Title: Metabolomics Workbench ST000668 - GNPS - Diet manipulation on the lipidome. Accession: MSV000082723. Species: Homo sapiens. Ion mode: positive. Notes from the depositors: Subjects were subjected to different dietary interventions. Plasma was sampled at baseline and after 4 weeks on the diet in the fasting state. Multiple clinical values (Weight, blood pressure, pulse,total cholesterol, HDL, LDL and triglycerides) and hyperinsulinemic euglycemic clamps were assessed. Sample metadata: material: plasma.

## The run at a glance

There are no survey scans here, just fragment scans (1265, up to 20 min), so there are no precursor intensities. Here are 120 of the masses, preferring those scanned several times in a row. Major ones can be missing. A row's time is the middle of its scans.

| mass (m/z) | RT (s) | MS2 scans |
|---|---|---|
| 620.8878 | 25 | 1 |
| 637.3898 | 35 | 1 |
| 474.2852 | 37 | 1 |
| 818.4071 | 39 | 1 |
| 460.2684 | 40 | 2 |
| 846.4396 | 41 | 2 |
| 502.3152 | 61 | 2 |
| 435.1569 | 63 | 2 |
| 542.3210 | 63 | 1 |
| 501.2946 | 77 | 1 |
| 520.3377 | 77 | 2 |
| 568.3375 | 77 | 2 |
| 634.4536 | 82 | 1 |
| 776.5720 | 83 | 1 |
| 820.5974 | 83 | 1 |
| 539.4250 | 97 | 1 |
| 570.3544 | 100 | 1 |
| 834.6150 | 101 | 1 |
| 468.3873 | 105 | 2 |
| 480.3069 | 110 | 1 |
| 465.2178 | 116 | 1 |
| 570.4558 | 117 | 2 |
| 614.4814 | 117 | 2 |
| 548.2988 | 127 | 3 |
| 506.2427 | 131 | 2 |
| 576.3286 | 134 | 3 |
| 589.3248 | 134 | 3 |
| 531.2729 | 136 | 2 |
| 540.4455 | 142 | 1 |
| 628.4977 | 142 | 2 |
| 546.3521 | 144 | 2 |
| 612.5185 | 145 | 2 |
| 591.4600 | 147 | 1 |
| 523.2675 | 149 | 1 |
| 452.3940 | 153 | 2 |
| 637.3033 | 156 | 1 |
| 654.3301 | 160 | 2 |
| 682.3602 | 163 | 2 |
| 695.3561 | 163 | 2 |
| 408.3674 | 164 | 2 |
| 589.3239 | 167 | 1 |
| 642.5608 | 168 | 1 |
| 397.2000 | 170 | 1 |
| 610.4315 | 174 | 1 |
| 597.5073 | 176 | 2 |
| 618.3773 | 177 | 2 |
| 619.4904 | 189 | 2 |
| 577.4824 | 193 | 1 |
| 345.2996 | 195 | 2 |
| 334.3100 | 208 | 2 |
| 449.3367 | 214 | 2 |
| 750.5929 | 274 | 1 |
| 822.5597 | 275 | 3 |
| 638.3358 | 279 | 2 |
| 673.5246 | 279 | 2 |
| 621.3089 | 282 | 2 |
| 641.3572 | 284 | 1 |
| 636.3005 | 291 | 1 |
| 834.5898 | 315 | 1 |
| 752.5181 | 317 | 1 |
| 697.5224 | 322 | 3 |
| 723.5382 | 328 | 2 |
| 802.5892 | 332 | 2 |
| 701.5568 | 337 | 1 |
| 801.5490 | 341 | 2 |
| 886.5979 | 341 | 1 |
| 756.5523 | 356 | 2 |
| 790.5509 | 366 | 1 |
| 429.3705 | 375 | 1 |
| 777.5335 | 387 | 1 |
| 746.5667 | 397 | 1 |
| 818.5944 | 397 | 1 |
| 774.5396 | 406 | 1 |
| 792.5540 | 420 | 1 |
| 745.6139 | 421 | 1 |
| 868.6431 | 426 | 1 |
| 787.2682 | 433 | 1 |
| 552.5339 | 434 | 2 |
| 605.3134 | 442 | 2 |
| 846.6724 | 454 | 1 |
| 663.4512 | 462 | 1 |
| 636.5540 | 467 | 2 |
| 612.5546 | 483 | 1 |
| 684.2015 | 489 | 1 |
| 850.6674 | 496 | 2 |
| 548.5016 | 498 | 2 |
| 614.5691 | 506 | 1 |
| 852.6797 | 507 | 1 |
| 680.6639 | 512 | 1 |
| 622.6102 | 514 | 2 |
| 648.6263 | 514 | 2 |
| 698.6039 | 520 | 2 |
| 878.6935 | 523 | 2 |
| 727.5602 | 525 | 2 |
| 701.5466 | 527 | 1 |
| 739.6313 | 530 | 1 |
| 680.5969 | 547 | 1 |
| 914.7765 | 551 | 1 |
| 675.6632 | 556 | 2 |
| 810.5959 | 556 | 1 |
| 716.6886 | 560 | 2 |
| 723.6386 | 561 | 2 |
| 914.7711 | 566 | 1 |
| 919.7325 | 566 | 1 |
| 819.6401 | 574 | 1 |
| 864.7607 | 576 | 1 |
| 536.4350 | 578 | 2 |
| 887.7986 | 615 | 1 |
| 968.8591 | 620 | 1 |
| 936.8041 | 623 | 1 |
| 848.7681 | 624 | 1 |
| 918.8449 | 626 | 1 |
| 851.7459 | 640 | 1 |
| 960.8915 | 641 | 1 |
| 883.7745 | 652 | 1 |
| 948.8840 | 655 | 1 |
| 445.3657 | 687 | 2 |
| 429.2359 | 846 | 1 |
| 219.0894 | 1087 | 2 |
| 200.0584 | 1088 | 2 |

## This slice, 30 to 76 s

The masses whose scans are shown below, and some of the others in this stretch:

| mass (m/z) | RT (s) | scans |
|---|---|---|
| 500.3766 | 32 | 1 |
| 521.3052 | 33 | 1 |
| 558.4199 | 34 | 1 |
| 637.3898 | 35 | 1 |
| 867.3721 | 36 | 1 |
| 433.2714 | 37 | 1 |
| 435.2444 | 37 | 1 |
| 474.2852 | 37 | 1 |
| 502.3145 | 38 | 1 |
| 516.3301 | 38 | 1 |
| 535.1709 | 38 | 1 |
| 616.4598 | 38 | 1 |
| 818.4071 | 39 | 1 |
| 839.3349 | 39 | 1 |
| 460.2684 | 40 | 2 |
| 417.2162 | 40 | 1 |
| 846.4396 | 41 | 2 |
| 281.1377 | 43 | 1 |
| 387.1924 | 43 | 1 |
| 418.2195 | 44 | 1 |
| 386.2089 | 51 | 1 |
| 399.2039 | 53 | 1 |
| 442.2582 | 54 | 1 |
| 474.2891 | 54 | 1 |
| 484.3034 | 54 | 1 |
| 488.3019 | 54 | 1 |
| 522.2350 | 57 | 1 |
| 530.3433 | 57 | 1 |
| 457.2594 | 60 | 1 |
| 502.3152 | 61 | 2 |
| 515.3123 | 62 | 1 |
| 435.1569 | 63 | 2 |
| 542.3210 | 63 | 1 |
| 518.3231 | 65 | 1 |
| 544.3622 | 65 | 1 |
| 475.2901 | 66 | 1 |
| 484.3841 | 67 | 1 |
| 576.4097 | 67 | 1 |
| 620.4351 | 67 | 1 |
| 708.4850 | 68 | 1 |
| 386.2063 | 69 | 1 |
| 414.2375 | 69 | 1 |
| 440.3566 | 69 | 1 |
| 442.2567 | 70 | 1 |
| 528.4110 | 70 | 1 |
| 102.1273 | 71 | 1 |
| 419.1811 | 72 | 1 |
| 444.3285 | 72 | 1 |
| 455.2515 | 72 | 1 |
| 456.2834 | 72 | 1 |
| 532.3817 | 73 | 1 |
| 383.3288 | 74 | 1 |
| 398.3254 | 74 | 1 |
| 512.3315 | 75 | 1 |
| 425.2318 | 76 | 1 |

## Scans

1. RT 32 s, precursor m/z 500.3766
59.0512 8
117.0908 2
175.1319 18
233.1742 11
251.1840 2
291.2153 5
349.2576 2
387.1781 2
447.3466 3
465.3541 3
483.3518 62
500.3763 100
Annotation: [M+NH4]+ of C24H50O9; a weak lead is PPG (8), CC(O)COC(C)COC(C)COC(C)COC(C)COC(C)COC(C)COC(C)CO or something close to it. (p = 0.67). Class: Organooxygen compounds.
Ranked candidates for C24H50O9 [M+NH4]+: PPG (8), CC(O)COC(C)COC(C)COC(C)COC(C)COC(C)COC(C)COC(C)CO, p=0.19; CC(O)COC(C)COC(C)COC(C)COCC(C)OCC(C)OCC(C)OCC(C)O, p=0.07; OCCCOCCCOCCCOCCCOCCCOCCCOCCCOCCCO, p=0.06; none of these, p=0.68
Peak assignments: 175.1319: C9H19O3+; 233.1742: C12H25O4+; 483.3518: C24H51O9+; 500.3763: precursor

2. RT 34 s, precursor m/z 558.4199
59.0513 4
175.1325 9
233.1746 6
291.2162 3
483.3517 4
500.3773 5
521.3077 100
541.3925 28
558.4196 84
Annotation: Tentative composition C27H60NO10+. A better scan would help confirm this.

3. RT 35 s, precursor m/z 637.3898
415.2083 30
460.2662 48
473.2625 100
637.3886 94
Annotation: Tentative composition C30H62KO11+. Another ion of the same compound would help confirm this.

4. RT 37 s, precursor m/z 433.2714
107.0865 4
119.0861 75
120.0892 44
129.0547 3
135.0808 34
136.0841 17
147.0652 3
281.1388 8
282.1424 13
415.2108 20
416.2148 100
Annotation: By mass alone: 135.0808 C9H11O+, 119.0861 C9H11+. No confident formula. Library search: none.

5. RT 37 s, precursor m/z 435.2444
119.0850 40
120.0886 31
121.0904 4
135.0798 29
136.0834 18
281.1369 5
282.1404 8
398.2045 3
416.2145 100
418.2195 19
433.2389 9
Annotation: Neutral losses: NH3 to 418.2195. By mass alone: 119.0850 C9H11+. No confident formula. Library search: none.

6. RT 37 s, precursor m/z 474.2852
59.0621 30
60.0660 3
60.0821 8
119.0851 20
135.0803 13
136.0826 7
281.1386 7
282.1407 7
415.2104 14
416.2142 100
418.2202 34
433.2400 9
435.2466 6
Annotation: Neutral losses: C3H9N to 415.2104. By mass alone: 119.0851 C9H11+. No confident formula. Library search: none.

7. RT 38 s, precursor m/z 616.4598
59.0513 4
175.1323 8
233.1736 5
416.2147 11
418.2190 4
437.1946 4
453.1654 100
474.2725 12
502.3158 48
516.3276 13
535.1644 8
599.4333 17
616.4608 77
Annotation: Tentative composition C30H66NO11+. A better scan would help confirm this. Some main peaks are unassigned, so the spectrum may be mixed.

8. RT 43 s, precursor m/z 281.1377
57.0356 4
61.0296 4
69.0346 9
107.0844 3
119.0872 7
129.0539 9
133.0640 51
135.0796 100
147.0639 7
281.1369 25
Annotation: Composition C15H21O5+; not identified further. (p = 0.99).
Peak assignments: 129.0539: C6H9O3+; 133.0640: C9H9O+; 135.0796: C9H11O+; 281.1369: precursor

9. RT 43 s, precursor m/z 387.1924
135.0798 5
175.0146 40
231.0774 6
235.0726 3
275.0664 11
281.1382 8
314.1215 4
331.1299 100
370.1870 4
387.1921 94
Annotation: Neutral losses: C4H8 to 331.1299. Tentative formulas, best first: C19H32O6P+ 0.45. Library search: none.

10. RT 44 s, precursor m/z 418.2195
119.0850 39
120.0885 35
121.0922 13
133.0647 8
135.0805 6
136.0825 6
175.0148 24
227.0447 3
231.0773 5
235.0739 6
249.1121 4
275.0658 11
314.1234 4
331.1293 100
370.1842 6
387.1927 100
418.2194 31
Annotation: By mass alone: 135.0805 C9H11O+, 119.0850 C9H11+. No confident formula. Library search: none.

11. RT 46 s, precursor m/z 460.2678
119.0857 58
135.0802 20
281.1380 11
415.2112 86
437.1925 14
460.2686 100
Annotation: Tentative composition C26H38NO6+. (p = 0.59).
Peak assignments: 119.0857: C9H11+; 135.0802: C9H11O+; 281.1380: C15H21O5+; 415.2112: C24H31O6+; 460.2686: precursor

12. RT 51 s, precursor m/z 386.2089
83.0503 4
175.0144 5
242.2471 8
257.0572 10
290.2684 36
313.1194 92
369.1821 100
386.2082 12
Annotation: Tentative composition C19H33NO5P+. (p = 0.57).
Peak assignments: 175.0144: C6H8O4P+; 257.0572: C11H14O5P+; 313.1194: C15H22O5P+; 369.1821: C19H30O5P+; 386.2082: precursor

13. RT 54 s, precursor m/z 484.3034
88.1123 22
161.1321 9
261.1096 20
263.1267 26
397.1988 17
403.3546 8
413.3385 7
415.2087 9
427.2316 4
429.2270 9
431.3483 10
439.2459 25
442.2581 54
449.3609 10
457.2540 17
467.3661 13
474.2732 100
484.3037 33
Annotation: Neutral losses: C3H6 to 442.2581, C2H7N to 439.2459. By mass alone: 161.1321 C12H17+, 88.1123 C5H14N+. No confident formula. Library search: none.

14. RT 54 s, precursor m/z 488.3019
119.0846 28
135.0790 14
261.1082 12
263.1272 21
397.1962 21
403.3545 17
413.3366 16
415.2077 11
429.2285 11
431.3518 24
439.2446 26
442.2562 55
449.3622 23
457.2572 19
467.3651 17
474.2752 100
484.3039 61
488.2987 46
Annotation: Neutral losses: C3H9N to 429.2285. By mass alone: 119.0846 C9H11+. No confident formula. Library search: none.

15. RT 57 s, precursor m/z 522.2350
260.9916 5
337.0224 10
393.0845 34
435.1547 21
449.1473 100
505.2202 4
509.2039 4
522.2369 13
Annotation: Tentative formulas, best first: C23H40NO10S+ 0.35. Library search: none.

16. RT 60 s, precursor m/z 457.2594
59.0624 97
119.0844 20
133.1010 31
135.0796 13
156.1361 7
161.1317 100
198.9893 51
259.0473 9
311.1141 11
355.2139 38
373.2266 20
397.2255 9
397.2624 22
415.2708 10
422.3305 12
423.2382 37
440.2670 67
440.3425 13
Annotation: By mass alone: 161.1317 C12H17+, 133.1010 C10H13+. No confident formula. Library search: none.

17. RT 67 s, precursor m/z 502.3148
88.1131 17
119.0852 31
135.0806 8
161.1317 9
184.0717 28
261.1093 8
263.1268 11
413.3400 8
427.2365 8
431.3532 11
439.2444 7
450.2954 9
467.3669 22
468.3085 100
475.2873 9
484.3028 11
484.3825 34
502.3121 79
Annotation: Neutral losses: H2O to 484.3028. By mass alone: 161.1317 C12H17+, 135.0806 C9H11O+, 119.0852 C9H11+. No confident formula. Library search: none.

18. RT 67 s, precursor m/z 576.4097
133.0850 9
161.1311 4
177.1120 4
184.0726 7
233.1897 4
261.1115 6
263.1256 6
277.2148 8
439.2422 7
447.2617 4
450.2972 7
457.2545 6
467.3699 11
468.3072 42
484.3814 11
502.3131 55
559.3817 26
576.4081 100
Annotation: Formula only (level 4): ion C29H55N5NaO5+; adduct uncertain.
Peak assignments: 233.1897: C16H25O+; 484.3814: C23H51N5NaO4+; 559.3817: C29H52N4NaO5+; 576.4081: precursor

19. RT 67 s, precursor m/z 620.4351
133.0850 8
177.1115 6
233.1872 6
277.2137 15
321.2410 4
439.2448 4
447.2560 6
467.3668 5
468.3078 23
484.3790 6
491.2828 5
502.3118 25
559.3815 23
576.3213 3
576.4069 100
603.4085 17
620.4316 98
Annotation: Tentative composition C32H62NO10+. (p = 0.76).
Peak assignments: 133.0850: C6H13O3+; 177.1115: C8H17O4+; 321.2410: C20H33O3+; 447.2560: C22H39O9+; 484.3790: C31H50NO3+; 491.2828: C24H43O10+; 502.3118: C26H46O9+•; 559.3815: C30H55O9+; 576.4069: C30H58NO9+; 603.4085: C32H59O10+; 620.4316: precursor

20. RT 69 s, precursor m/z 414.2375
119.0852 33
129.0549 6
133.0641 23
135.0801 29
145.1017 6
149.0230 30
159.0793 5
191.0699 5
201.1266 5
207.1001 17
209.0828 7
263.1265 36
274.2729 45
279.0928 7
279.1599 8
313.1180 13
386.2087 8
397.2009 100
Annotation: By mass alone: 145.1017 C11H13+, 129.0549 C6H9O3+, 119.0852 C9H11+. No confident formula. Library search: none.

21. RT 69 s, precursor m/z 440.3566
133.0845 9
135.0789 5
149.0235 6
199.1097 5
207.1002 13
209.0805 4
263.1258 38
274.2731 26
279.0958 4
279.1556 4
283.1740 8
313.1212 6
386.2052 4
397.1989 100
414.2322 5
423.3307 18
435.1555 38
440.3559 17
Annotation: Tentative composition C22H50NO7+. A better scan would help confirm this. Some main peaks are unassigned, so the spectrum may be mixed.

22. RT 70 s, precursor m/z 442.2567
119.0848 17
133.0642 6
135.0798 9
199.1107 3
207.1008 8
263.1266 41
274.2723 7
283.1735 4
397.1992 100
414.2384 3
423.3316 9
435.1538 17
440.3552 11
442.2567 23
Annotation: Neutral losses: C2H7N to 397.1992. By mass alone: 119.0848 C9H11+. Tentative formulas, best first: C19H41NO8P+ 0.18. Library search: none.

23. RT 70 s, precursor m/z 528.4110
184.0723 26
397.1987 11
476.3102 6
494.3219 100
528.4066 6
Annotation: Tentative composition C26H58NO9+. A better scan would help confirm this. Some main peaks are unassigned, so the spectrum may be mixed.

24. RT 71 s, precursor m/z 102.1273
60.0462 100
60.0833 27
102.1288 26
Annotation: Tentative composition C6H16N+. Some main peaks are unassigned, so the spectrum may be mixed.

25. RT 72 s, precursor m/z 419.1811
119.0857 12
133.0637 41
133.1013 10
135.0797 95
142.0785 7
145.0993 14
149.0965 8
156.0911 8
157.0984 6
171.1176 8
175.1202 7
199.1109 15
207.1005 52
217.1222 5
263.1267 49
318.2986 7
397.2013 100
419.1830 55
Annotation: Tentative composition C24H28NaO5+. (p = 0.61).
Ranked candidates for C24H28O5 [M+Na]+: C#CCOCC(O)COc1ccc(C(C)(C)c2ccc(OCC3CO3)cc2)cc1, p=0.07; CC12CCC(=O)C=C1CC(C(=O)C=O)C1C2=CCC2(C)C1CCC21CCC(=O)O1, p=0.07; none of these, p=0.86
Peak assignments: 119.0857: C9H11+; 133.0637: C9H9O+; 133.1013: C10H13+; 135.0797: C9H11O+; 149.0965: C10H13O+; 171.1176: C13H15+; 199.1109: C14H15O+; 207.1005: C12H15O3+; 217.1222: C14H17O2+; 263.1267: C15H19O4+; 419.1830: precursor

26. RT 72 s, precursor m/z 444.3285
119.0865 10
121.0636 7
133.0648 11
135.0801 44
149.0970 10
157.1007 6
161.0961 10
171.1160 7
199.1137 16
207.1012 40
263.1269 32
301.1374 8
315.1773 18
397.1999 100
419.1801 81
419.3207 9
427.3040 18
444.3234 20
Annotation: Tentative composition C24H46NO6+. A better scan would help confirm this. Some main peaks are unassigned, so the spectrum may be mixed.

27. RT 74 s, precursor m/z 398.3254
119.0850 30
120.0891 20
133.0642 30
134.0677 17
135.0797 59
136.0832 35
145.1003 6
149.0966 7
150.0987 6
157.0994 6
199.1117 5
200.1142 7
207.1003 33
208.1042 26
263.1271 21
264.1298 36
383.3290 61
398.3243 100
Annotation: Tentative composition C23H44NO4+.

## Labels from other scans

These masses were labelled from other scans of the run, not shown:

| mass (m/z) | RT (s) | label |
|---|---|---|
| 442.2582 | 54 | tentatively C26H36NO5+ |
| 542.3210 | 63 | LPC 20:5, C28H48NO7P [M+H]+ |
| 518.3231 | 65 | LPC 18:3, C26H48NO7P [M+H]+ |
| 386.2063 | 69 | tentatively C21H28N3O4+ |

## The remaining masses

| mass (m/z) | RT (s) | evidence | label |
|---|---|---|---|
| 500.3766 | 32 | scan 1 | tentatively PPG (8) or an isomer, C24H50O9 [M+NH4]+, usually a lab contaminant |
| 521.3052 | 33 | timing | probably [M+K]+ of the molecule that gives 500.3766 (tentatively PPG (8) or an isomer), usually a lab contaminant |
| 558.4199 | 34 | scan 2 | tentatively C27H60NO10+ |
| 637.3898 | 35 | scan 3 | tentatively C30H62KO11+ |
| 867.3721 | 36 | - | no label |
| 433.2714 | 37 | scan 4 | no label |
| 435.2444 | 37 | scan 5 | no label |
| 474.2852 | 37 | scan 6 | no label |
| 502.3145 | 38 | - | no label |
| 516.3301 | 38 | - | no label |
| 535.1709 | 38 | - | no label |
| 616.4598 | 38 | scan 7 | tentatively C30H66NO11+ (the spectrum may be mixed) |
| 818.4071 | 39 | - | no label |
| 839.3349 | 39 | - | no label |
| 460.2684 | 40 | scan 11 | tentatively C26H38NO6+ |
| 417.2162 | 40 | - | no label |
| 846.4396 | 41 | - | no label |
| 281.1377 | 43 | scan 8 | C15H21O5+ |
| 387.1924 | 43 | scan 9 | no label |
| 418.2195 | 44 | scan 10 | no label |
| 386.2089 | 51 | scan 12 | tentatively C19H33NO5P+ |
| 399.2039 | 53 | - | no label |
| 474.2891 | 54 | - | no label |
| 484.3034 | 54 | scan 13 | no label |
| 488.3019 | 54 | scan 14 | no label |
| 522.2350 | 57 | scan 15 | no label |
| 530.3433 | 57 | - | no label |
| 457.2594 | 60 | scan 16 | no label |
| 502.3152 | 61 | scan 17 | no label |
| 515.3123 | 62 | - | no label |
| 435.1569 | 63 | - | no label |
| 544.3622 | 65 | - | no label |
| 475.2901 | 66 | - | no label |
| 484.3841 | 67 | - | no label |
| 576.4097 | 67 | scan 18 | C29H55N5NaO5+ |
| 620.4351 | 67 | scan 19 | tentatively C32H62NO10+ |
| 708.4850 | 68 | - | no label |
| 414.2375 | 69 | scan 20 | no label |
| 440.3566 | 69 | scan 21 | tentatively C22H50NO7+ (the spectrum may be mixed) |
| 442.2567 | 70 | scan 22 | no label |
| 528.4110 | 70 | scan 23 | tentatively C26H58NO9+ (the spectrum may be mixed) |
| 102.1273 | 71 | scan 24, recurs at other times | tentatively C6H16N+ (the spectrum may be mixed) (perhaps background, or a peak's tail) |
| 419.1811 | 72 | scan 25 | tentatively C24H28NaO5+ |
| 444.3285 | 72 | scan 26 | tentatively C24H46NO6+ (the spectrum may be mixed) |
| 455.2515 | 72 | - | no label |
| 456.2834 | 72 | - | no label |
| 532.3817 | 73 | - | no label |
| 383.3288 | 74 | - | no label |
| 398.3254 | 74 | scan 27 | tentatively C23H44NO4+ |
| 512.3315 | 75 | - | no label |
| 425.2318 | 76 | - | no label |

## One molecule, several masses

- At 32 s, 2 masses probably come from one molecule, tentatively PPG (8) or an isomer (C24H50O9), usually a lab contaminant: 500.3766 [M+NH4]+ and 521.3052 [M+K]+.